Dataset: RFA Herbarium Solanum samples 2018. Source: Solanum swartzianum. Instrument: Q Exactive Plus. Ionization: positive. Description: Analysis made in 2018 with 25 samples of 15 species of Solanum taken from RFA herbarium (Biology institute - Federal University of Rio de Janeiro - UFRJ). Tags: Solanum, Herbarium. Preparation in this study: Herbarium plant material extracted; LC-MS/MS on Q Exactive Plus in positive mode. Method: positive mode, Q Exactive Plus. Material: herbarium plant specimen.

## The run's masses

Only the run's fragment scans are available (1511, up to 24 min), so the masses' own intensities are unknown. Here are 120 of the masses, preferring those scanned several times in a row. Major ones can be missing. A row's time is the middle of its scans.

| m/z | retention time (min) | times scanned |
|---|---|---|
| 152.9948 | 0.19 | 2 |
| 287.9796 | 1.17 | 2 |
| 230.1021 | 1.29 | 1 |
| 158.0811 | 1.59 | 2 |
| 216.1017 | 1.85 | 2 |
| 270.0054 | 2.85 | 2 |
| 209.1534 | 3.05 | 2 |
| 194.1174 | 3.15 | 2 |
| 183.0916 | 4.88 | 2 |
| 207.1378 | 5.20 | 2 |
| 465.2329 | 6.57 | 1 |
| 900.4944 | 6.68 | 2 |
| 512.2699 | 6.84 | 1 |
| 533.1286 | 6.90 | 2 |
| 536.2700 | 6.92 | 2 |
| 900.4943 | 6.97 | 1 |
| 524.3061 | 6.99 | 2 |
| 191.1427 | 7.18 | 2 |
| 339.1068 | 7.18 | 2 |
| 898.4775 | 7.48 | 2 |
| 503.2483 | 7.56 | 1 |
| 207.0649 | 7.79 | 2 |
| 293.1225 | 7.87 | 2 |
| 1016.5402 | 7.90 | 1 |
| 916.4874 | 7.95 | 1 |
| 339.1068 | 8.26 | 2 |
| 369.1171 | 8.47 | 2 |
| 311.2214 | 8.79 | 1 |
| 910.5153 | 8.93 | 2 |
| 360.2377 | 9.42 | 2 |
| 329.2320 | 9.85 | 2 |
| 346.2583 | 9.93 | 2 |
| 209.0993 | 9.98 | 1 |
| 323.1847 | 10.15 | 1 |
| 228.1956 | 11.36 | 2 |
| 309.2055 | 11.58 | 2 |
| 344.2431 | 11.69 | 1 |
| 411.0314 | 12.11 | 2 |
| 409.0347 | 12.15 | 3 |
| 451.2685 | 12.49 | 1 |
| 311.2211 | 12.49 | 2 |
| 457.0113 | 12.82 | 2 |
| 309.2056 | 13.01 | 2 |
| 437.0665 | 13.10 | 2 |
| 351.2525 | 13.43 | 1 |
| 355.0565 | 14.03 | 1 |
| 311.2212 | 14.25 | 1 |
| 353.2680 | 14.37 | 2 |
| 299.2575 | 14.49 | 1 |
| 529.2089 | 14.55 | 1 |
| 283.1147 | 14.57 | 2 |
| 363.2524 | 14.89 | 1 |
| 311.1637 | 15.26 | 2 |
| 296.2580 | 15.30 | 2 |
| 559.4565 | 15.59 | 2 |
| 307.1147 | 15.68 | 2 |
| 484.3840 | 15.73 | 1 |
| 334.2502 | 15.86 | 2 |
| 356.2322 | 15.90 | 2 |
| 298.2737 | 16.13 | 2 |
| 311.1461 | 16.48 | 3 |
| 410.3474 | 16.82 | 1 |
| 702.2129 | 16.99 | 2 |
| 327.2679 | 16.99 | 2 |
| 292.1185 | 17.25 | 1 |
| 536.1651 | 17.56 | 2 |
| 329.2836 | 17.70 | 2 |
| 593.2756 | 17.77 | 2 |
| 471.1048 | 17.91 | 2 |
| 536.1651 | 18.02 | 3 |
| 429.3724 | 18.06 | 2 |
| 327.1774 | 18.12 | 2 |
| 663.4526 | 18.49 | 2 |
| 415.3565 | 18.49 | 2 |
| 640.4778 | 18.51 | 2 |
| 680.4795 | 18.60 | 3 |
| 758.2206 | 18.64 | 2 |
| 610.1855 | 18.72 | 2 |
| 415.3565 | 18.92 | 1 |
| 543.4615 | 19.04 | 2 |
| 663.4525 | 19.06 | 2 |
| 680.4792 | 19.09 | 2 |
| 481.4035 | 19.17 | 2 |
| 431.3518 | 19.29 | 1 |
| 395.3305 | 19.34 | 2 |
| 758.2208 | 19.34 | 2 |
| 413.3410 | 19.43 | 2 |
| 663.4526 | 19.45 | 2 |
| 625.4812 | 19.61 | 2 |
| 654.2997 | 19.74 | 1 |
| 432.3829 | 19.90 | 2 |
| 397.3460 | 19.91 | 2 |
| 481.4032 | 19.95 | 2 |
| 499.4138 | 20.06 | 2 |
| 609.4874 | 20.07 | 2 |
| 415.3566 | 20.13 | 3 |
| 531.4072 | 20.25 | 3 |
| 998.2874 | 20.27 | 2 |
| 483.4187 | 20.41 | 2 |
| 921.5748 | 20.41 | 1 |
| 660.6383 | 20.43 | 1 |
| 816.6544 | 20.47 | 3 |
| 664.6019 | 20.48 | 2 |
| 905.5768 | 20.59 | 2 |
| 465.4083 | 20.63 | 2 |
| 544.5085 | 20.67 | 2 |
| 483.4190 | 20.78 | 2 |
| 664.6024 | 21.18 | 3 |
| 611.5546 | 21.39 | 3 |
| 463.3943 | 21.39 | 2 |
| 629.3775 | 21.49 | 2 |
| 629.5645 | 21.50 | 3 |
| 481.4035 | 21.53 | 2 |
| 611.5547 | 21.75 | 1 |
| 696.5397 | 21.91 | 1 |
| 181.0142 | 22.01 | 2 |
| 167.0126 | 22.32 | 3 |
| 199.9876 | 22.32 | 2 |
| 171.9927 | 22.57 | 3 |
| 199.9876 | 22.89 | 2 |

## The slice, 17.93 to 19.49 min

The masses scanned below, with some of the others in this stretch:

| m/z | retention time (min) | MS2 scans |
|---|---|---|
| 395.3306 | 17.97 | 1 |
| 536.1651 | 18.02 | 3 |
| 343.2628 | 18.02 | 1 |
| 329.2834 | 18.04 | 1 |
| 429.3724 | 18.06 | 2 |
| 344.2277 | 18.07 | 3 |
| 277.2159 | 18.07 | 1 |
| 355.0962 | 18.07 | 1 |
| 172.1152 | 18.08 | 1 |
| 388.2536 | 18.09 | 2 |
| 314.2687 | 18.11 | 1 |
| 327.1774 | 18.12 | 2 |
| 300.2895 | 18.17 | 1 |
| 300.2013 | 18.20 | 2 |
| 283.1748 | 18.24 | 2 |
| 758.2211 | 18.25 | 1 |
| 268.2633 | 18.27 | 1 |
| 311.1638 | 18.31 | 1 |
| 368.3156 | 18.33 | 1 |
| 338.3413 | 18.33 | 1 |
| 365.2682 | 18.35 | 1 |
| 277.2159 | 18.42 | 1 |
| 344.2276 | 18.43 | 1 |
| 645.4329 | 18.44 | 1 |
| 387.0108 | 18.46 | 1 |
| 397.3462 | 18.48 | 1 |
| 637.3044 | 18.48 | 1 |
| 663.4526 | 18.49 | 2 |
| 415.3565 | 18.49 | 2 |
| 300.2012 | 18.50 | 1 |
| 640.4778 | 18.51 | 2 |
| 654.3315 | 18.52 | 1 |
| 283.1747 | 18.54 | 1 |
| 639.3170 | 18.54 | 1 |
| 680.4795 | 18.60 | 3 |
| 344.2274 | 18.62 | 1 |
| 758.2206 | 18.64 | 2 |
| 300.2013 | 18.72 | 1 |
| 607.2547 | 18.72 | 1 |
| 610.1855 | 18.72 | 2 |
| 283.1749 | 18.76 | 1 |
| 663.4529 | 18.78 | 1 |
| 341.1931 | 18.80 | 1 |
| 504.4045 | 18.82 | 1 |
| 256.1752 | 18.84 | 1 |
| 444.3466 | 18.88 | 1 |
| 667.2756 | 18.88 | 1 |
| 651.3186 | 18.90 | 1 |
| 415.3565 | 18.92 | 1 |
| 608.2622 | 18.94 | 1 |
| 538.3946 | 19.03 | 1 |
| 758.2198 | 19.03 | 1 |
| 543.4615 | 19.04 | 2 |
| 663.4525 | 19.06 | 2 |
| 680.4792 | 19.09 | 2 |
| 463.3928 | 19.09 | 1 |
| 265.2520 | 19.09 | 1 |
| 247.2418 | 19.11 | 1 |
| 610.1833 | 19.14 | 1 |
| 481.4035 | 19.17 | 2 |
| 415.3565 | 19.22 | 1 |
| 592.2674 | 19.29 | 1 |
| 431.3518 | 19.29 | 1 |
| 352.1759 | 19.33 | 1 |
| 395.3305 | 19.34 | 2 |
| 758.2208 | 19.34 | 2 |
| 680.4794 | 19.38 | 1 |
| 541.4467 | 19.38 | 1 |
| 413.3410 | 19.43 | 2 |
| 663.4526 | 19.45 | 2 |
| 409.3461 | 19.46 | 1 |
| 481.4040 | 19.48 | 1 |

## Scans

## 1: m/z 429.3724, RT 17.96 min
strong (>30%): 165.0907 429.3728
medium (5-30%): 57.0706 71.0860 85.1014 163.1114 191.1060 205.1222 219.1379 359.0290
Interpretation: Composition C29H49O2+; not identified further. Estimated probability 0.99. Class: Prenol lipids.
Possible structures (probability): Cc1c(C)c2c(c(C)c1O)C=CC(C)(CCCC(C)CCCC(C)CCCC(C)C)O2 as [M+H]+ (12%) | Tocopherylquinone, CC1=C(C)C(=O)C(CCC(C)(O)CCCC(C)CCCC(C)CCCC(C)C)=C(C)C1=O as [M+H-H2O]+ (9%) | Cc1c(C)c2c(c(C)c1O)CCC(C)(CCCC(C)CCCC(C)CCCC(C)(C)O)O2 as [M+H-H2O]+ (4%) | 13-hydroxy-alpha-tocopherol, Cc1c(C)c2c(c(C)c1O)CCC(C)(CCCC(C)CCCC(C)CCCC(C)CO)O2 as [M+H-H2O]+ (3%) | none of these (72%)
Fragment ions: 57.0706 = C4H9+ | 71.0860 = C5H11+ | 85.1014 = C6H13+ | 163.1114 = C11H15O+ | 165.0907 = C10H13O2+ | 191.1060 = C12H15O2+ | 205.1222 = C13H17O2+ | 219.1379 = C14H19O2+ | 429.3728 = C29H49O2+ (precursor)

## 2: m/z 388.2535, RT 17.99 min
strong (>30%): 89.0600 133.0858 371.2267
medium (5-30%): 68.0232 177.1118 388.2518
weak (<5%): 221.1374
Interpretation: Octaethylene glycol, OCCOCCOCCOCCOCCOCCOCCOCCO; C16H34O9, [M+NH4]+. No standard was run. Estimated probability 0.92. Class: Organooxygen compounds.
Possible structures for C16H34O9 [M+NH4]+ (probability): Octaethylene glycol, OCCOCCOCCOCCOCCOCCOCCOCCO (92%) | none of these (8%)
Fragment ions: 89.0600 = C4H9O2+ | 133.0858 = C6H13O3+ | 177.1118 = C8H17O4+ | 371.2267 = C16H35O9+ loss of NH3 | 388.2518 = C16H38NO9+ (precursor)

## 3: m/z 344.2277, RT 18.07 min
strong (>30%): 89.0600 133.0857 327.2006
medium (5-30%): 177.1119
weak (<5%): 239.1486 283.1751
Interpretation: heptaethylene glycol, OCCOCCOCCOCCOCCOCCOCCO; C14H30O8, [M+NH4]+. No standard was run. Estimated probability 0.94. Class: Organooxygen compounds.
Possible structures for C14H30O8 [M+NH4]+ (probability): heptaethylene glycol, OCCOCCOCCOCCOCCOCCOCCO (94%) | none of these (6%)
Fragment ions: 89.0600 = C4H9O2+ | 133.0857 = C6H13O3+ | 177.1119 = C8H17O4+ | 327.2006 = C14H31O8+ loss of NH3

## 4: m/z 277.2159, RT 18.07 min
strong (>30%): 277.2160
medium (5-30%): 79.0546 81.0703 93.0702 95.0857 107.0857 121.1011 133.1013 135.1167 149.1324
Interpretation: Composition C18H29O2+; not identified further. Estimated probability 1.00.
Fragment ions: 79.0546 = C6H7+ | 81.0703 = C6H9+ | 93.0702 = C7H9+ | 95.0857 = C7H11+ | 107.0857 = C8H11+ | 121.1011 = C9H13+ | 133.1013 = C10H13+ | 135.1167 = C10H15+ | 149.1324 = C11H17+ | 277.2160 = C18H29O2+ (precursor)

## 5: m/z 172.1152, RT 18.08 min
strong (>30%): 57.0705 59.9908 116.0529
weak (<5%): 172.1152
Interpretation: Ion C9H18NS+, likely [M+H]+ of C9H17NS; structure open. Estimated probability 0.96.
Possible structures for C9H17NS [M+H]+ (probability): 1-isothiocyanato-2,4,4-trimethylpentane, CC(CN=C=S)CC(C)(C)C (14%) | CC(C)CCCCCN=C=S (in silico) (7%) | 1-isothiocyanatooctane, CCCCCCCCN=C=S (5%) | none of these (74%)
Fragment ions: 57.0705 = C4H9+ | 59.9908 = CH2NS+ | 116.0529 = C5H10NS+ loss of C4H8 | 172.1152 = C9H18NS+ (precursor)

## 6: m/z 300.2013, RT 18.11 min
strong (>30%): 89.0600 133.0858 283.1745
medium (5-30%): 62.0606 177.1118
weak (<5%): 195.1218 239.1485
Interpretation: Hexaethylene glycol, OCCOCCOCCOCCOCCOCCO; C12H26O7, [M+NH4]+. No standard was run. Estimated probability 0.93. Class: Organooxygen compounds.
Possible structures for C12H26O7 [M+NH4]+ (probability): Hexaethylene glycol, OCCOCCOCCOCCOCCOCCO (93%) | none of these (7%)
Fragment ions: 89.0600 = C4H9O2+ | 133.0858 = C6H13O3+ | 283.1745 = C12H27O7+ loss of NH3

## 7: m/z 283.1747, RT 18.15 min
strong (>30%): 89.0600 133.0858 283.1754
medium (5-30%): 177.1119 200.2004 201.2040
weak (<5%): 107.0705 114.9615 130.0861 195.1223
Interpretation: Putatively Hexaethylene glycol (C12H26O7, [M+H]+): OCCOCCOCCOCCOCCOCCO. (Organic oxygen compounds > Organooxygen compounds).
Fragment ions: 89.0600 = C4H9O2+ | 133.0858 = C6H13O3+ | 177.1119 = C8H17O4+ | 195.1223 = C8H19O5+ loss of C4H8O2 | 283.1754 = C12H27O7+ (precursor)

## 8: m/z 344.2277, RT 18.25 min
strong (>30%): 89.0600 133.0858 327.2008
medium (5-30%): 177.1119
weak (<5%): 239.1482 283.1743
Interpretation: heptaethylene glycol, OCCOCCOCCOCCOCCOCCOCCO; C14H30O8, [M+NH4]+. No standard was run. Estimated probability 0.94. Class: Organooxygen compounds.
Possible structures for C14H30O8 [M+NH4]+ (probability): heptaethylene glycol, OCCOCCOCCOCCOCCOCCOCCO (94%) | none of these (6%)
Fragment ions: 89.0600 = C4H9O2+ | 133.0858 = C6H13O3+ | 177.1119 = C8H17O4+ | 327.2008 = C14H31O8+ loss of NH3

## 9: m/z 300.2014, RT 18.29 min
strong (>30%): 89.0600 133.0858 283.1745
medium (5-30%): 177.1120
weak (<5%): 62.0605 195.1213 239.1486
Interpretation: Hexaethylene glycol, OCCOCCOCCOCCOCCOCCO; C12H26O7, [M+NH4]+. No standard was run. Estimated probability 0.94. Class: Organooxygen compounds.
Possible structures for C12H26O7 [M+NH4]+ (probability): Hexaethylene glycol, OCCOCCOCCOCCOCCOCCO (94%) | none of these (6%)
Fragment ions: 89.0600 = C4H9O2+ | 133.0858 = C6H13O3+ | 283.1745 = C12H27O7+ loss of NH3

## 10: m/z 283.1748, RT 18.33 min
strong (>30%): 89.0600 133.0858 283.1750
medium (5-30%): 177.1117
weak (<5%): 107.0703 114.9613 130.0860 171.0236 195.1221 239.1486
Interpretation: Neutral formula C12H26O7 ([M+H]+); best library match Hexaethylene glycol, SMILES OCCOCCOCCOCCOCCOCCO. (Organic oxygen compounds / Organooxygen compounds).
Fragment ions: 89.0600 = C4H9O2+ | 133.0858 = C6H13O3+ | 177.1117 = C8H17O4+ | 195.1221 = C8H19O5+ loss of C4H8O2 | 239.1486 = C10H23O6+ loss of C2H4O | 283.1750 = C12H27O7+ (precursor)

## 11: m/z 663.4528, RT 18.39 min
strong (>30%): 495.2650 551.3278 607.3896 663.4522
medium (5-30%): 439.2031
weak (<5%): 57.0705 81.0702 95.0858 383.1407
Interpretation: Level 2: Tris(2,4-di-tert-butylphenyl)phosphate | C42H63O4P | [M+H]+ | CC(C)(C)c1ccc(OP(=O)(Oc2ccc(C(C)(C)C)cc2C(C)(C)C)Oc2ccc(C(C)(C)C)cc2C(C)(C)C)c(C(C)(C)C)c1. Class: Organic acids and derivatives > Organic phosphoric acids and derivatives.
Fragment ions: 383.1407 = C22H24O4P+ | 439.2031 = C26H32O4P+ | 495.2650 = C30H40O4P+ | 551.3278 = C34H48O4P+ | 607.3896 = C38H56O4P+ loss of C4H8 | 663.4522 = C42H64O4P+ (precursor)

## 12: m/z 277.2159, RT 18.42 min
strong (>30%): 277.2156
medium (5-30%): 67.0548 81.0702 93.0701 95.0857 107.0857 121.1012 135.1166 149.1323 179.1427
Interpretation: Composition C18H29O2+; not identified further. Estimated probability 1.00.
Fragment ions: 67.0548 = C5H7+ | 81.0702 = C6H9+ | 93.0701 = C7H9+ | 95.0857 = C7H11+ | 107.0857 = C8H11+ | 121.1012 = C9H13+ | 135.1166 = C10H15+ | 149.1323 = C11H17+ | 179.1427 = C12H19O+ loss of C6H10O | 277.2156 = C18H29O2+ (precursor)

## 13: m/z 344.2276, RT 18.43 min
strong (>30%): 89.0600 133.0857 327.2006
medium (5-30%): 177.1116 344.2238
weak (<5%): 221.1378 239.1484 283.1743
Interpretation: heptaethylene glycol, OCCOCCOCCOCCOCCOCCOCCO; C14H30O8, [M+NH4]+. No standard was run. Estimated probability 0.95. Class: Organooxygen compounds.
Possible structures for C14H30O8 [M+NH4]+ (probability): heptaethylene glycol, OCCOCCOCCOCCOCCOCCOCCO (95%) | none of these (5%)
Fragment ions: 89.0600 = C4H9O2+ | 133.0857 = C6H13O3+ | 177.1116 = C8H17O4+ | 327.2006 = C14H31O8+ loss of NH3 | 344.2238 = C14H34NO8+ (precursor)

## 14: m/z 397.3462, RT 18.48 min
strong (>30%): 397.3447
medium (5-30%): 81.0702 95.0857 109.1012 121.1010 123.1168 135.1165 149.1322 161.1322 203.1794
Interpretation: Composition C28H45O+; not identified further. Estimated probability 1.00. Class: Steroids and steroid derivatives.
Possible structures for C28H44O [M+H]+ (probability): ergosta-5,7,24(28)-trien-3beta-ol, C=C(CCC(C)C1CCC2C3=CC=C4CC(O)CCC4(C)C3CCC21C)C(C)C (8%) | Vitamin D2, C=C1CCC(O)CC1=CC=C1CCCC2(C)C1CCC2C(C)C=CC(C)C(C)C (5%) | none of these (87%)
Fragment ions: 81.0702 = C6H9+ | 95.0857 = C7H11+ | 109.1012 = C8H13+ | 121.1010 = C9H13+ | 123.1168 = C9H15+ | 135.1165 = C10H15+ | 149.1322 = C11H17+ | 161.1322 = C12H17+ | 203.1794 = C15H23+ | 397.3447 = C28H45O+ (precursor)

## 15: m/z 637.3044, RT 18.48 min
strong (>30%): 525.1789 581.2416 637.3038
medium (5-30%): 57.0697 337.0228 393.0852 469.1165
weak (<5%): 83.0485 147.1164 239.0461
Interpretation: [M+H]+ of C33H50O8P2; best candidate, uncertain: CC(C)(C)c1ccc(OP2(=O)OCC3(CO2)COP(=O)(Oc2ccc(C(C)(C)C)cc2C(C)(C)C)OC3)c(C(C)(C)C)c1. Estimated probability 0.65. Class: Organic phosphoric acids and derivatives.
Possible structures for C33H50O8P2 [M+H]+ (probability): CC(C)(C)c1ccc(OP2(=O)OCC3(CO2)COP(=O)(Oc2ccc(C(C)(C)C)cc2C(C)(C)C)OC3)c(C(C)(C)C)c1 (65%) | none of these (35%)
Fragment ions: 57.0697 = C4H9+ | 147.1164 = C11H15+ | 239.0461 = C11H12O4P+ | 337.0228 = C11H15O8P2+ | 393.0852 = C15H23O8P2+ | 469.1165 = C21H27O8P2+ | 525.1789 = C25H35O8P2+ | 581.2416 = C29H43O8P2+ loss of C4H8 | 637.3038 = C33H51O8P2+ (precursor)

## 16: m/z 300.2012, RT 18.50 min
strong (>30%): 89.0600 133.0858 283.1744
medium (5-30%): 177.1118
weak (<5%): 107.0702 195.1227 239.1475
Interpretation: Hexaethylene glycol, OCCOCCOCCOCCOCCOCCO; C12H26O7, [M+NH4]+. No standard was run. Estimated probability 0.94. Class: Organooxygen compounds.
Possible structures for C12H26O7 [M+NH4]+ (probability): Hexaethylene glycol, OCCOCCOCCOCCOCCOCCO (94%) | none of these (6%)
Fragment ions: 89.0600 = C4H9O2+ | 133.0858 = C6H13O3+ | 283.1744 = C12H27O7+ loss of NH3

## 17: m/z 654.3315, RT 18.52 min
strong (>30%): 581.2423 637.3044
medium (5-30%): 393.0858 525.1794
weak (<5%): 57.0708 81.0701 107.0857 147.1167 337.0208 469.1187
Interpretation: Elutes with scan 15, and the two masses fit one molecule, C33H50O8P2, as [M+H]+ there and [M+NH4]+ here. [M+NH4]+ of C33H50O8P2; best candidate, uncertain: CC(C)(C)c1ccc(OP2(=O)OCC3(CO2)COP(=O)(Oc2ccc(C(C)(C)C)cc2C(C)(C)C)OC3)c(C(C)(C)C)c1. Estimated probability 0.62.
Possible structures for C33H50O8P2 [M+NH4]+ (probability): CC(C)(C)c1ccc(OP2(=O)OCC3(CO2)COP(=O)(Oc2ccc(C(C)(C)C)cc2C(C)(C)C)OC3)c(C(C)(C)C)c1 (62%) | none of these (38%)
Fragment ions: 81.0701 = C6H9+ | 393.0858 = C15H23O8P2+ | 525.1794 = C25H35O8P2+ | 581.2423 = C29H43O8P2+ loss of C4H11N | 637.3044 = C33H51O8P2+ loss of NH3

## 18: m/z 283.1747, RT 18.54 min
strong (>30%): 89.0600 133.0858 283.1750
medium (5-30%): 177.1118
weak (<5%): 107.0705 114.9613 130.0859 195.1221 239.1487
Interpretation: Level 2: Hexaethylene glycol | C12H26O7 | [M+H]+ | OCCOCCOCCOCCOCCOCCO. Class: Organooxygen compounds.
Fragment ions: 89.0600 = C4H9O2+ | 133.0858 = C6H13O3+ | 177.1118 = C8H17O4+ | 195.1221 = C8H19O5+ loss of C4H8O2 | 239.1487 = C10H23O6+ loss of C2H4O | 283.1750 = C12H27O7+ (precursor)

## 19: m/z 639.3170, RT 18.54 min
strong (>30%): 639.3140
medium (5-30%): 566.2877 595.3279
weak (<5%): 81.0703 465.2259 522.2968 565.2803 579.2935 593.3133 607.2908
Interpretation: Tentative composition C37H43N4O6+. Estimated probability 0.51.
Fragment ions: 81.0703 = C6H9+ | 465.2259 = C28H33O6+ | 565.2803 = C34H37N4O4+ loss of C3H6O2 | 566.2877 = C34H38N4O4+• | 593.3133 = C36H41N4O4+ loss of CH2O2 | 595.3279 = C36H43N4O4+ loss of CO2 | 607.2908 = C36H39N4O5+ loss of CH4O | 639.3140 = C37H43N4O6+ (precursor)

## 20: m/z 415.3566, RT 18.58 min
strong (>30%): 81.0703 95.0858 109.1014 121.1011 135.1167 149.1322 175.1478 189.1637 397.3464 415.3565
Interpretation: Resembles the [M+H-H2O]+ spectrum of 24(S)-hydroxycholesterol (CC(C)C(O)CCC(C)C1CCC2C3CC=C4CC(O)CCC4(C)C3CCC12C, m/z 385.3465); the precursor differs by +CH2O. 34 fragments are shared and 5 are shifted. That gives C28H47O2+. The link is tentative.
Fragment ions: 81.0703 = C6H9+ | 95.0858 = C7H11+ | 109.1014 = C8H13+ | 121.1011 = C9H13+ | 135.1167 = C10H15+ | 149.1322 = C11H17+ | 175.1478 = C13H19+ | 189.1637 = C14H21+ | 397.3464 = C28H45O+ loss of H2O | 415.3565 = C28H47O2+ (precursor)

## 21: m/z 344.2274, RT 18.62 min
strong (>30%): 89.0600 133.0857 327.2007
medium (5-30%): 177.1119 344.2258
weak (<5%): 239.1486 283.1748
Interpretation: heptaethylene glycol, OCCOCCOCCOCCOCCOCCOCCO; C14H30O8, [M+NH4]+. No standard was run. Estimated probability 0.94. Class: Organooxygen compounds.
Possible structures for C14H30O8 [M+NH4]+ (probability): heptaethylene glycol, OCCOCCOCCOCCOCCOCCOCCO (94%) | none of these (6%)
Fragment ions: 89.0600 = C4H9O2+ | 133.0857 = C6H13O3+ | 177.1119 = C8H17O4+ | 327.2007 = C14H31O8+ loss of NH3 | 344.2258 = C14H34NO8+ (precursor)

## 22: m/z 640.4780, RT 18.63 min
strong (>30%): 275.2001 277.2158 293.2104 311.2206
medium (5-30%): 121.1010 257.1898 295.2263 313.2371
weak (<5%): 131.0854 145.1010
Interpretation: Ion C36H66NO8+, likely [M+NH4]+ of C36H62O8; structure open. Estimated probability 0.93.
Fragment ions: 121.1010 = C9H13+ | 131.0854 = C10H11+ | 145.1010 = C11H13+ | 257.1898 = C18H25O+ | 275.2001 = C18H27O2+ | 277.2158 = C18H29O2+ | 293.2104 = C18H29O3+ | 295.2263 = C18H31O3+ | 311.2206 = C18H31O4+ | 313.2371 = C18H33O4+

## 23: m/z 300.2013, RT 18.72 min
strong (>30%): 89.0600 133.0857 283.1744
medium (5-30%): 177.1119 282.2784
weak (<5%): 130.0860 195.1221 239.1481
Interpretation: Hexaethylene glycol, OCCOCCOCCOCCOCCOCCO; C12H26O7, [M+NH4]+. No standard was run. Estimated probability 0.93. Class: Organooxygen compounds.
Possible structures for C12H26O7 [M+NH4]+ (probability): Hexaethylene glycol, OCCOCCOCCOCCOCCOCCO (93%) | none of these (7%)
Fragment ions: 89.0600 = C4H9O2+ | 133.0857 = C6H13O3+ | 283.1744 = C12H27O7+ loss of NH3

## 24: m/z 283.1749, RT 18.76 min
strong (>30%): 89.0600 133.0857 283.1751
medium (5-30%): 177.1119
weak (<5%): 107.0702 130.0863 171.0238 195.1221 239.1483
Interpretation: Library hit: Hexaethylene glycol; C12H26O7; [M+H]+; C(O)COCCOCCOCCOCCOCCO. Belongs to Organooxygen compounds.
Fragment ions: 89.0600 = C4H9O2+ | 133.0857 = C6H13O3+ | 177.1119 = C8H17O4+ | 195.1221 = C8H19O5+ loss of C4H8O2 | 239.1483 = C10H23O6+ loss of C2H4O | 283.1751 = C12H27O7+ (precursor)

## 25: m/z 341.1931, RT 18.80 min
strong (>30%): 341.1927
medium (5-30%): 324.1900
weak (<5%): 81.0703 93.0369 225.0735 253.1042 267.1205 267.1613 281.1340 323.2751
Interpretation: Ranked ion formulas (unconfirmed): C22H29OS+, score 0.32.

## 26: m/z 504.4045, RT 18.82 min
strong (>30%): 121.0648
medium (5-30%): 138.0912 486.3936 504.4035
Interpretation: Composition C31H54NO4+; not identified further. Estimated probability 0.93.
Fragment ions: 121.0648 = C8H9O+ | 138.0912 = C8H12NO+ | 486.3936 = C31H52NO3+ loss of H2O | 504.4035 = C31H54NO4+ (precursor)

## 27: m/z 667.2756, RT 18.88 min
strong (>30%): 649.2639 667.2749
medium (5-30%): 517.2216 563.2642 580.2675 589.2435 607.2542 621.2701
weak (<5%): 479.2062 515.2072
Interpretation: Ion C37H39N4O8+, likely [M+H]+ of C37H38N4O8; structure open. Estimated probability 0.83.
Possible structures for C37H38N4O8 [M+H]+ (probability): C=CC1=C(C)C2=NC1=CC1=NC(=C(CC)C1=CO)C=C1N=C3C(=C1C)C(=O)OC(O)(C(=O)OC)C3=C1NC(=C2)C(C)C1CCC(=O)OCC (21%) | C=CC1=C(C)C2=NC1=CC1=NC(=CC3=NC4=C(C5=NC(=C2)C(C)C5CCC(=O)OCCO)C(O)(C(=O)OC)OC(=O)C4=C3C)C(CC)=C1C (in silico) (3%) | none of these (76%)
Fragment ions: 589.2435 = C35H33N4O5+ loss of C2H6O3 | 607.2542 = C35H35N4O6+ loss of C2H4O2 | 621.2701 = C36H37N4O6+ loss of CH2O2 | 649.2639 = C37H37N4O7+ loss of H2O | 667.2749 = C37H39N4O8+ (precursor)

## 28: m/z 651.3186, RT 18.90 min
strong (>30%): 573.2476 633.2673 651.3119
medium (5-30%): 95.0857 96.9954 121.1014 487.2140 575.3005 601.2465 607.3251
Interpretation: Low-mass fragments fit 121.1014 C9H13+, 95.0857 C7H11+.

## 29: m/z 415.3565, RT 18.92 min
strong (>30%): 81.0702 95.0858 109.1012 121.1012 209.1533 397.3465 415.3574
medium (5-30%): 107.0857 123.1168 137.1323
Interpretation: Composition C28H47O2+; not identified further. Estimated probability 1.00.
Fragment ions: 81.0702 = C6H9+ | 95.0858 = C7H11+ | 107.0857 = C8H11+ | 109.1012 = C8H13+ | 121.1012 = C9H13+ | 123.1168 = C9H15+ | 137.1323 = C10H17+ | 209.1533 = C13H21O2+ | 397.3465 = C28H45O+ loss of H2O | 415.3574 = C28H47O2+ (precursor)

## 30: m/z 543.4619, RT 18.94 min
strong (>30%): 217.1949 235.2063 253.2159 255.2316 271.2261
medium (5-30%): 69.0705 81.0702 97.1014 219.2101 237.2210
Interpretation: Ion C32H63O6+, likely [M+H]+ of C32H62O6; structure open. This scan alone may not settle the call. Estimated probability 0.80.
Fragment ions: 69.0705 = C5H9+ | 81.0702 = C6H9+ | 97.1014 = C7H13+ | 217.1949 = C16H25+ | 219.2101 = C16H27+ | 235.2063 = C16H27O+ | 237.2210 = C16H29O+ | 253.2159 = C16H29O2+ | 255.2316 = C16H31O2+ | 271.2261 = C16H31O3+

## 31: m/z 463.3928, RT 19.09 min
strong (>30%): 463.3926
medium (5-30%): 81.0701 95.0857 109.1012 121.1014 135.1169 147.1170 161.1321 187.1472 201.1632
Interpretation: Composition C33H51O+; not identified further. This ion alone may not settle the call. Estimated probability 0.91.
Fragment ions: 81.0701 = C6H9+ | 95.0857 = C7H11+ | 109.1012 = C8H13+ | 121.1014 = C9H13+ | 135.1169 = C10H15+ | 147.1170 = C11H15+ | 161.1321 = C12H17+ | 187.1472 = C14H19+ | 201.1632 = C15H21+ | 463.3926 = C33H51O+ (precursor)

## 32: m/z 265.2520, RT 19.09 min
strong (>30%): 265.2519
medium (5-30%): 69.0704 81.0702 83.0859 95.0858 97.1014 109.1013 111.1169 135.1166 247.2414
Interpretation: C18H34O2, seen as [M+H-H2O]+: FA 18:1. Class: fatty acid.
Fragment ions: 69.0704 = C5H9+ | 81.0702 = C6H9+ | 83.0859 = C6H11+ | 95.0858 = C7H11+ | 97.1014 = C7H13+ | 109.1013 = C8H13+ | 111.1169 = C8H15+ | 135.1166 = C10H15+ | 247.2414 = C18H31+ loss of H2O | 265.2519 = C18H33O+ (precursor)

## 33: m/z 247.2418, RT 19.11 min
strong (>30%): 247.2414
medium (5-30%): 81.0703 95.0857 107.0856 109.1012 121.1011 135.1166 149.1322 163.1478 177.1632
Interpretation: Comes out with scan 32, and the two masses fit one molecule, C18H34O2, as [M+H-H2O]+ there and [M+H-2H2O]+ here. That would make the ion C18H31+.
Fragment ions: 81.0703 = C6H9+ | 95.0857 = C7H11+ | 107.0856 = C8H11+ | 109.1012 = C8H13+ | 121.1011 = C9H13+ | 135.1166 = C10H15+ | 149.1322 = C11H17+ loss of C7H14 | 163.1478 = C12H19+ loss of C6H12 | 177.1632 = C13H21+ loss of C5H10 | 247.2414 = C18H31+ (precursor)

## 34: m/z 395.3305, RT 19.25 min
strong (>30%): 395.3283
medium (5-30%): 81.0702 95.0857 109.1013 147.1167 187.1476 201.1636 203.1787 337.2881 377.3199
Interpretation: Composition C28H43O+; not identified further. Estimated probability 0.99.
Fragment ions: 81.0702 = C6H9+ | 95.0857 = C7H11+ | 109.1013 = C8H13+ | 147.1167 = C11H15+ | 187.1476 = C14H19+ | 201.1636 = C15H21+ | 203.1787 = C15H23+ | 337.2881 = C25H37+ loss of C3H6O | 377.3199 = C28H41+ loss of H2O | 395.3283 = C28H43O+ (precursor)

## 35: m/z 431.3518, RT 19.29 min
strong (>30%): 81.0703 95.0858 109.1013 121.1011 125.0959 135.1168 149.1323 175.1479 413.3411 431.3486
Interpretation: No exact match. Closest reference: 24(S)-hydroxycholesterol, CC(C)C(O)CCC(C)C1CCC2C3CC=C4CC(O)CCC4(C)C3CCC12C ([M+H-H2O]+ 385.3465), shifted by +46.0055 (+CH2O2). 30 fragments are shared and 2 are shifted. Ion formula C28H47O3+. Treat the relationship as a lead only.
Fragment ions: 81.0703 = C6H9+ | 95.0858 = C7H11+ | 109.1013 = C8H13+ | 121.1011 = C9H13+ | 135.1168 = C10H15+ | 149.1323 = C11H17+ | 175.1479 = C13H19+ | 413.3411 = C28H45O2+ loss of H2O | 431.3486 = C28H47O3+ (precursor)

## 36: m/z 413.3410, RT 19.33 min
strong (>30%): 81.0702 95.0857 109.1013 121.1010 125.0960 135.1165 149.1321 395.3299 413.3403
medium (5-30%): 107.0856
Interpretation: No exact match. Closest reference: 24(S)-hydroxycholesterol, CC(C)C(O)CCC(C)C1CCC2C3CC=C4CC(O)CCC4(C)C3CCC12C ([M+H-H2O]+ 385.3465), shifted by +27.9949 (+CO). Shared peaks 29, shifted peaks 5. That gives C28H45O2+. The scaffold is a hypothesis.
Fragment ions: 81.0702 = C6H9+ | 95.0857 = C7H11+ | 107.0856 = C8H11+ | 109.1013 = C8H13+ | 121.1010 = C9H13+ | 125.0960 = C8H13O+ | 135.1165 = C10H15+ | 149.1321 = C11H17+ | 395.3299 = C28H43O+ loss of H2O | 413.3403 = C28H45O2+ (precursor)

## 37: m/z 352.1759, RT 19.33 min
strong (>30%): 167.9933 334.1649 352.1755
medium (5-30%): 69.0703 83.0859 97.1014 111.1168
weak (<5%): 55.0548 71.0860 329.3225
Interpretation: Ion C19H30NOS2+, likely [M+H]+ of C19H29NOS2; structure open. Estimated probability 0.95. Class: Benzothiazoles.
Possible structures for C19H29NOS2 [M+H]+ (probability): 1-(1,3-benzothiazol-2-ylsulfanyl)dodecan-2-ol, CCCCCCCCCCC(O)CSc1nc2ccccc2s1 (47%) | CCCCCCCCCC(C)(O)CSc1nc2ccccc2s1 (in silico) (3%) | none of these (50%)
Fragment ions: 69.0703 = C5H9+ | 83.0859 = C6H11+ | 97.1014 = C7H13+ | 111.1168 = C8H15+ | 167.9933 = C7H6NS2+ | 334.1649 = C19H28NS2+ loss of H2O | 352.1755 = C19H30NOS2+ (precursor)

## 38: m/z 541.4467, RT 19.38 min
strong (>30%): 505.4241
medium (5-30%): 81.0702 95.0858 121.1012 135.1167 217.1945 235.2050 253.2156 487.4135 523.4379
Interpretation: Ion C32H61O6+, likely [M+H]+ of C32H60O6; structure open. Estimated probability 0.76.
Fragment ions: 81.0702 = C6H9+ | 95.0858 = C7H11+ | 121.1012 = C9H13+ | 135.1167 = C10H15+ | 217.1945 = C16H25+ | 235.2050 = C16H27O+ | 253.2156 = C16H29O2+ | 487.4135 = C32H55O3+ loss of 3 H2O | 505.4241 = C32H57O4+ loss of 2 H2O

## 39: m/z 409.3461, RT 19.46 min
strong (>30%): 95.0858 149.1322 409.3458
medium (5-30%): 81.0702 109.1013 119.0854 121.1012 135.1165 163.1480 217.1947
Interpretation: Composition C29H45O+; not identified further. Estimated probability 1.00.
Fragment ions: 81.0702 = C6H9+ | 95.0858 = C7H11+ | 109.1013 = C8H13+ | 119.0854 = C9H11+ | 121.1012 = C9H13+ | 135.1165 = C10H15+ | 149.1322 = C11H17+ | 163.1480 = C12H19+ | 217.1947 = C16H25+ | 409.3458 = C29H45O+ (precursor)

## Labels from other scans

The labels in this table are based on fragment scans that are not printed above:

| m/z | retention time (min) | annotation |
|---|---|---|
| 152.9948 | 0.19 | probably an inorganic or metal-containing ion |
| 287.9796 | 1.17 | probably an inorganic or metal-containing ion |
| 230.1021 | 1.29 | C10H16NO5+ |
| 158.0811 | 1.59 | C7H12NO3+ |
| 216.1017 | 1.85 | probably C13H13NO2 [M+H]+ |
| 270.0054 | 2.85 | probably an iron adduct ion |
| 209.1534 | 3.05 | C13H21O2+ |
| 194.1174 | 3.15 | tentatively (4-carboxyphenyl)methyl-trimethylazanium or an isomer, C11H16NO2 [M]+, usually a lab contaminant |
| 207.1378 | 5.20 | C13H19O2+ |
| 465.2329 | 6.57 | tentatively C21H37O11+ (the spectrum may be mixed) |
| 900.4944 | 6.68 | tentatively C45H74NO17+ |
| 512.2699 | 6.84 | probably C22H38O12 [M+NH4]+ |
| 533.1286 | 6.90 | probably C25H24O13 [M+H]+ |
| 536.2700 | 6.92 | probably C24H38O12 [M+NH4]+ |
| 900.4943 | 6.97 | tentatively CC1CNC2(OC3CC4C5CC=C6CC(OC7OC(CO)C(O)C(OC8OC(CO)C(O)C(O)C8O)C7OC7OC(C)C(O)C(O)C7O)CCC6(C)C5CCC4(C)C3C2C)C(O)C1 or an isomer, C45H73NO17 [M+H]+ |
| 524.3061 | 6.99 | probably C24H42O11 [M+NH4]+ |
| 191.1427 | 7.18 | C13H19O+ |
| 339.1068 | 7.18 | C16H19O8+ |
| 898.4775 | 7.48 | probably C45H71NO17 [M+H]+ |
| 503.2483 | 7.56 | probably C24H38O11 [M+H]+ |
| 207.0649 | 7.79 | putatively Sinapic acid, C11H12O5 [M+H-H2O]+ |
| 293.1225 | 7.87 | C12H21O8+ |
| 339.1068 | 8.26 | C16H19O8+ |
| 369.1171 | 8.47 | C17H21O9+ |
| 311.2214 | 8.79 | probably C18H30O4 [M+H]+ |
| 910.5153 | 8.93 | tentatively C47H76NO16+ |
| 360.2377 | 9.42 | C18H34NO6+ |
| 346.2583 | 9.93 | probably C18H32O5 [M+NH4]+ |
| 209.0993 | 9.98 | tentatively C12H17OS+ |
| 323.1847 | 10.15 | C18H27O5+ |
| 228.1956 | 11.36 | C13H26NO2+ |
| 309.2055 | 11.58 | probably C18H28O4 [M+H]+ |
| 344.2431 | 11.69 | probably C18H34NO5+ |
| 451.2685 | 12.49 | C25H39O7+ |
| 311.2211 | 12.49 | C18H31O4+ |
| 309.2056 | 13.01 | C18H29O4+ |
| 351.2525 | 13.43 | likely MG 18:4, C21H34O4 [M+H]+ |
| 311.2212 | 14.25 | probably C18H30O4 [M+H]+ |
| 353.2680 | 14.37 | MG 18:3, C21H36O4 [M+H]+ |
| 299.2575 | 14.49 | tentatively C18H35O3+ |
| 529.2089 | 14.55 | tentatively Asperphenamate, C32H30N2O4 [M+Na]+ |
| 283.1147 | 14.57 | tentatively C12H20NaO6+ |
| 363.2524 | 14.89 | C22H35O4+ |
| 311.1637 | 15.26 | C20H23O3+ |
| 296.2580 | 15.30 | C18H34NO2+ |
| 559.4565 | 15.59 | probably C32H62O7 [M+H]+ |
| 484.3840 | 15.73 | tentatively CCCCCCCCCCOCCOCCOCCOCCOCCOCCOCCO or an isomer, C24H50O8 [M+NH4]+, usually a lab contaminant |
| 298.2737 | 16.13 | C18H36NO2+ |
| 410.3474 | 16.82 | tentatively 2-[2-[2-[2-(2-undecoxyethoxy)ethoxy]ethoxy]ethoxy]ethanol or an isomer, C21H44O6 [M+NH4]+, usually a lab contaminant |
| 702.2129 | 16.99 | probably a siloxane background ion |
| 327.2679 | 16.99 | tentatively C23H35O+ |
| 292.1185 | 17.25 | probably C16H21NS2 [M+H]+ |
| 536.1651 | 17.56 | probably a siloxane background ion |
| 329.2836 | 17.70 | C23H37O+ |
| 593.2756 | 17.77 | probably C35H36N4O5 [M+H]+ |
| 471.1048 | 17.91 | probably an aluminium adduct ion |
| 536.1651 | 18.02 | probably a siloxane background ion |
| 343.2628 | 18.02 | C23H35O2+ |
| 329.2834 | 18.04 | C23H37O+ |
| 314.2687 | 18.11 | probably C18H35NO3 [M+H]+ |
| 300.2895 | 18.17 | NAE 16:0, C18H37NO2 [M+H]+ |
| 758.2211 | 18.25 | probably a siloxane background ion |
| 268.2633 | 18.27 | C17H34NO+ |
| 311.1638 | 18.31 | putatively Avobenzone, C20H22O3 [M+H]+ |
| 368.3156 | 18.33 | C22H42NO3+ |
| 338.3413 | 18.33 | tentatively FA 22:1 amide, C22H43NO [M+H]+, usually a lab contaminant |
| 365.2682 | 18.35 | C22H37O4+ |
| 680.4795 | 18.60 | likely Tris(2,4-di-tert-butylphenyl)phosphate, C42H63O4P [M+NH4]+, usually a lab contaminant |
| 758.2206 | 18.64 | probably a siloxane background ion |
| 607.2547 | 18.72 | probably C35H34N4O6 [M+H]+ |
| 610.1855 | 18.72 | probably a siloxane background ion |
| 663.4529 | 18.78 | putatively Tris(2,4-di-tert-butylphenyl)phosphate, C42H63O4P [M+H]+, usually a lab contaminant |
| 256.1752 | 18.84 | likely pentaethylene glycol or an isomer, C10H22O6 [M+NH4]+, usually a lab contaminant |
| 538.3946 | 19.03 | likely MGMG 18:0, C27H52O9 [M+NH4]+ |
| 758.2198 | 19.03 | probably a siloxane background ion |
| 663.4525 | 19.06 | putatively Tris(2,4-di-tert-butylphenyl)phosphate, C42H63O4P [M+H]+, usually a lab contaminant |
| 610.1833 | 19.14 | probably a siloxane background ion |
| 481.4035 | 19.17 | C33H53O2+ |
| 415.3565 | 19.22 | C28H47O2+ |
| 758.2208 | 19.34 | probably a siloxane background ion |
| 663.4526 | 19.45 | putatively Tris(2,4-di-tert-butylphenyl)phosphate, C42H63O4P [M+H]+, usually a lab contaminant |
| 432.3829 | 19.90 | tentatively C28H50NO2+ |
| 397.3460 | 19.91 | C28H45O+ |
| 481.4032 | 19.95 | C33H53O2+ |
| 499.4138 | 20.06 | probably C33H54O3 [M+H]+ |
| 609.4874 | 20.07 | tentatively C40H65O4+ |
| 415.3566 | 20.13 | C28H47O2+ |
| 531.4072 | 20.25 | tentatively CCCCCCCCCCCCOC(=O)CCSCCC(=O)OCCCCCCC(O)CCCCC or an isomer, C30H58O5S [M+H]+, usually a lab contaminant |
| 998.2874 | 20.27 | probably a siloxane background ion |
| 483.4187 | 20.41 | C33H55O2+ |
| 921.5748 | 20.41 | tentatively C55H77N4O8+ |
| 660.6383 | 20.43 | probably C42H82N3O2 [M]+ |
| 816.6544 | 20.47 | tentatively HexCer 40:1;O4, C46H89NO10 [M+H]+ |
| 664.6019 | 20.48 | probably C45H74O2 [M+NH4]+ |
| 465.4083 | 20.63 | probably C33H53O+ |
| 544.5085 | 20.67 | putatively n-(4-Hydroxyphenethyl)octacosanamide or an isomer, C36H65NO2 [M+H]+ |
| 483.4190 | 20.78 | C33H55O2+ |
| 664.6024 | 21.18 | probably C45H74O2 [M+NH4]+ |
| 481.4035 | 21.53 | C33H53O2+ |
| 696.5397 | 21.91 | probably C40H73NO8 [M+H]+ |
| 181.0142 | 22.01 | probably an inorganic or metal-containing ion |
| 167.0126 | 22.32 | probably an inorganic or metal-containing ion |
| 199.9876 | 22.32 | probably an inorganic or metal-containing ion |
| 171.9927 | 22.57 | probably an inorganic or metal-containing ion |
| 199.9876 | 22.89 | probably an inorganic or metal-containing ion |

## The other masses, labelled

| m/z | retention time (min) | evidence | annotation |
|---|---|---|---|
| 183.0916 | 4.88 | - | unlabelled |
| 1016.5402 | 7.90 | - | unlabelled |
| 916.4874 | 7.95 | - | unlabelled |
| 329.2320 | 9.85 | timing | probably [M+H]+ of the molecule that gives 346.2583 (C18H32O5) |
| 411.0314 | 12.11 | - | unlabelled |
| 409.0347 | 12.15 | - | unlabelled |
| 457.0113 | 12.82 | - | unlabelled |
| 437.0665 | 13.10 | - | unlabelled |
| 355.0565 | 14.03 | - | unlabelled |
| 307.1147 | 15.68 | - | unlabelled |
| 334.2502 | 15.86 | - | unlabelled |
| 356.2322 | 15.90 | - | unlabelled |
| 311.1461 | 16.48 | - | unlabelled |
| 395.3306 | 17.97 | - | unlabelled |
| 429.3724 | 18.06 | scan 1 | C29H49O2+ |
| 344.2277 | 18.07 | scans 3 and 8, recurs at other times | heptaethylene glycol, C14H30O8 [M+NH4]+, usually a lab contaminant (perhaps background, or a peak's tail) |
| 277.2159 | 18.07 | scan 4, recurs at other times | C18H29O2+ (perhaps background, or a peak's tail) |
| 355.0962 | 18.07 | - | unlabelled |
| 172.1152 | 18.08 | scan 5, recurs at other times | probably C9H17NS [M+H]+ (perhaps background, or a peak's tail) |
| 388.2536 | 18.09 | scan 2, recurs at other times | Octaethylene glycol, C16H34O9 [M+NH4]+, usually a lab contaminant (perhaps background, or a peak's tail) |
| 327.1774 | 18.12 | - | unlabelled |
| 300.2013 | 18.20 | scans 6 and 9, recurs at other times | Hexaethylene glycol, C12H26O7 [M+NH4]+, usually a lab contaminant (perhaps background, or a peak's tail) |
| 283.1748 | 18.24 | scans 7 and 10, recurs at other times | putatively Hexaethylene glycol, C12H26O7 [M+H]+, usually a lab contaminant (perhaps background, or a peak's tail) |
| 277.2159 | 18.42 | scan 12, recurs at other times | C18H29O2+ (perhaps background, or a peak's tail) |
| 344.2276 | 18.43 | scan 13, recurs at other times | heptaethylene glycol, C14H30O8 [M+NH4]+, usually a lab contaminant (perhaps background, or a peak's tail) |
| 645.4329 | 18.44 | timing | probably [M+Na]+ of the molecule that gives 640.4778 (C36H62O8) |
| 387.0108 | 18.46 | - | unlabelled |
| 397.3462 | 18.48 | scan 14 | C28H45O+ |
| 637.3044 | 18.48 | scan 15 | tentatively CC(C)(C)c1ccc(OP2(=O)OCC3(CO2)COP(=O)(Oc2ccc(C(C)(C)C)cc2C(C)(C)C)OC3)c(C(C)(C)C)c1, C33H50O8P2 [M+H]+, usually a lab contaminant |
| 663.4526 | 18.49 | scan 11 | putatively Tris(2,4-di-tert-butylphenyl)phosphate, C42H63O4P [M+H]+, usually a lab contaminant |
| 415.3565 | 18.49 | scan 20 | C28H47O2+ |
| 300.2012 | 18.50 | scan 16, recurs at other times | Hexaethylene glycol, C12H26O7 [M+NH4]+, usually a lab contaminant (perhaps background, or a peak's tail) |
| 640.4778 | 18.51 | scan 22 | probably C36H62O8 [M+NH4]+ |
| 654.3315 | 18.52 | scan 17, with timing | probably [M+NH4]+ of the molecule that gives 637.3044 (C33H50O8P2), usually a lab contaminant |
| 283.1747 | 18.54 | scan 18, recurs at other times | putatively Hexaethylene glycol, C12H26O7 [M+H]+, usually a lab contaminant (perhaps background, or a peak's tail) |
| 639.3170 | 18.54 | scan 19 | tentatively C37H43N4O6+ |
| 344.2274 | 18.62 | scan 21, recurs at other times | heptaethylene glycol, C14H30O8 [M+NH4]+, usually a lab contaminant (perhaps background, or a peak's tail) |
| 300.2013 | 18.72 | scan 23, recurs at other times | Hexaethylene glycol, C12H26O7 [M+NH4]+, usually a lab contaminant (perhaps background, or a peak's tail) |
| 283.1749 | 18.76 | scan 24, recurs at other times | putatively Hexaethylene glycol, C12H26O7 [M+H]+, usually a lab contaminant (perhaps background, or a peak's tail) |
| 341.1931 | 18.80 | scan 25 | unlabelled |
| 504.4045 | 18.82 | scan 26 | C31H54NO4+ |
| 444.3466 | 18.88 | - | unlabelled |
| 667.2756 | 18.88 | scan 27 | probably C37H38N4O8 [M+H]+ |
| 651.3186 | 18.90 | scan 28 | unlabelled |
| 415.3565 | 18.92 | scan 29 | C28H47O2+ |
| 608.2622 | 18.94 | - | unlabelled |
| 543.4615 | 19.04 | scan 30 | probably C32H62O6 [M+H]+ |
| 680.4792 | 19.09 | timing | probably [M+NH4]+ of the molecule that gives 663.4525 (putatively Tris(2,4-di-tert-butylphenyl)phosphate), usually a lab contaminant |
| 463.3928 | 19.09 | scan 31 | probably C33H51O+ |
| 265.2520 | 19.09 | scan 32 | putatively FA 18:1, C18H34O2 [M+H-H2O]+ |
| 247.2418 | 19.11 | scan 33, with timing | probably [M+H-2H2O]+ of the molecule that gives 265.2520 (putatively FA 18:1) |
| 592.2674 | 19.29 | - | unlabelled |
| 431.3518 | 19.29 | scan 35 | C28H47O3+ |
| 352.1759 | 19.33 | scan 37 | probably C19H29NOS2 [M+H]+ |
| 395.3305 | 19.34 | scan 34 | C28H43O+ |
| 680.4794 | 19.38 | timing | probably [M+NH4]+ of the molecule that gives 663.4526 (putatively Tris(2,4-di-tert-butylphenyl)phosphate), usually a lab contaminant |
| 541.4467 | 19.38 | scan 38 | probably C32H60O6 [M+H]+ |
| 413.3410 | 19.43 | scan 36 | C28H45O2+ |
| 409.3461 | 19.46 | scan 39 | C29H45O+ |
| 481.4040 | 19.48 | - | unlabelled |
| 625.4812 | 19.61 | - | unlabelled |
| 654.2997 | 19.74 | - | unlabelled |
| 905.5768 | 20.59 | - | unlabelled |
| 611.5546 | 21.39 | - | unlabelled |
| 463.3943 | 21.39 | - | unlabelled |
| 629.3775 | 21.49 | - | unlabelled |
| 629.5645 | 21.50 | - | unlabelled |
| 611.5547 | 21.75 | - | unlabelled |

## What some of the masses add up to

- At 9.93 min, 2 masses probably come from one molecule, C18H32O5: 346.2583 [M+NH4]+ and 329.2320 [M+H]+.
- At 18.48 min, 2 masses probably come from one molecule, tentatively CC(C)(C)c1ccc(OP2(=O)OCC3(CO2)COP(=O)(Oc2ccc(C(C)(C)C)cc2C(C)(C)C)OC3)c(C(C)(C)C)c1 (C33H50O8P2), usually a lab contaminant: 637.3044 [M+H]+ and 654.3315 [M+NH4]+.
- At 18.51 min, 2 masses probably come from one molecule, C36H62O8: 640.4778 [M+NH4]+ and 645.4329 [M+Na]+.
- At 19.06 min, 2 masses probably come from one molecule, putatively Tris(2,4-di-tert-butylphenyl)phosphate (C42H63O4P), usually a lab contaminant: 663.4525 [M+H]+ and 680.4792 [M+NH4]+.
- At 19.09 min, 2 masses probably come from one molecule, putatively FA 18:1 (C18H34O2): 265.2520 [M+H-H2O]+ and 247.2418 [M+H-2H2O]+.
- At 19.45 min, 2 masses probably come from one molecule, putatively Tris(2,4-di-tert-butylphenyl)phosphate (C42H63O4P), usually a lab contaminant: 663.4526 [M+H]+ and 680.4794 [M+NH4]+.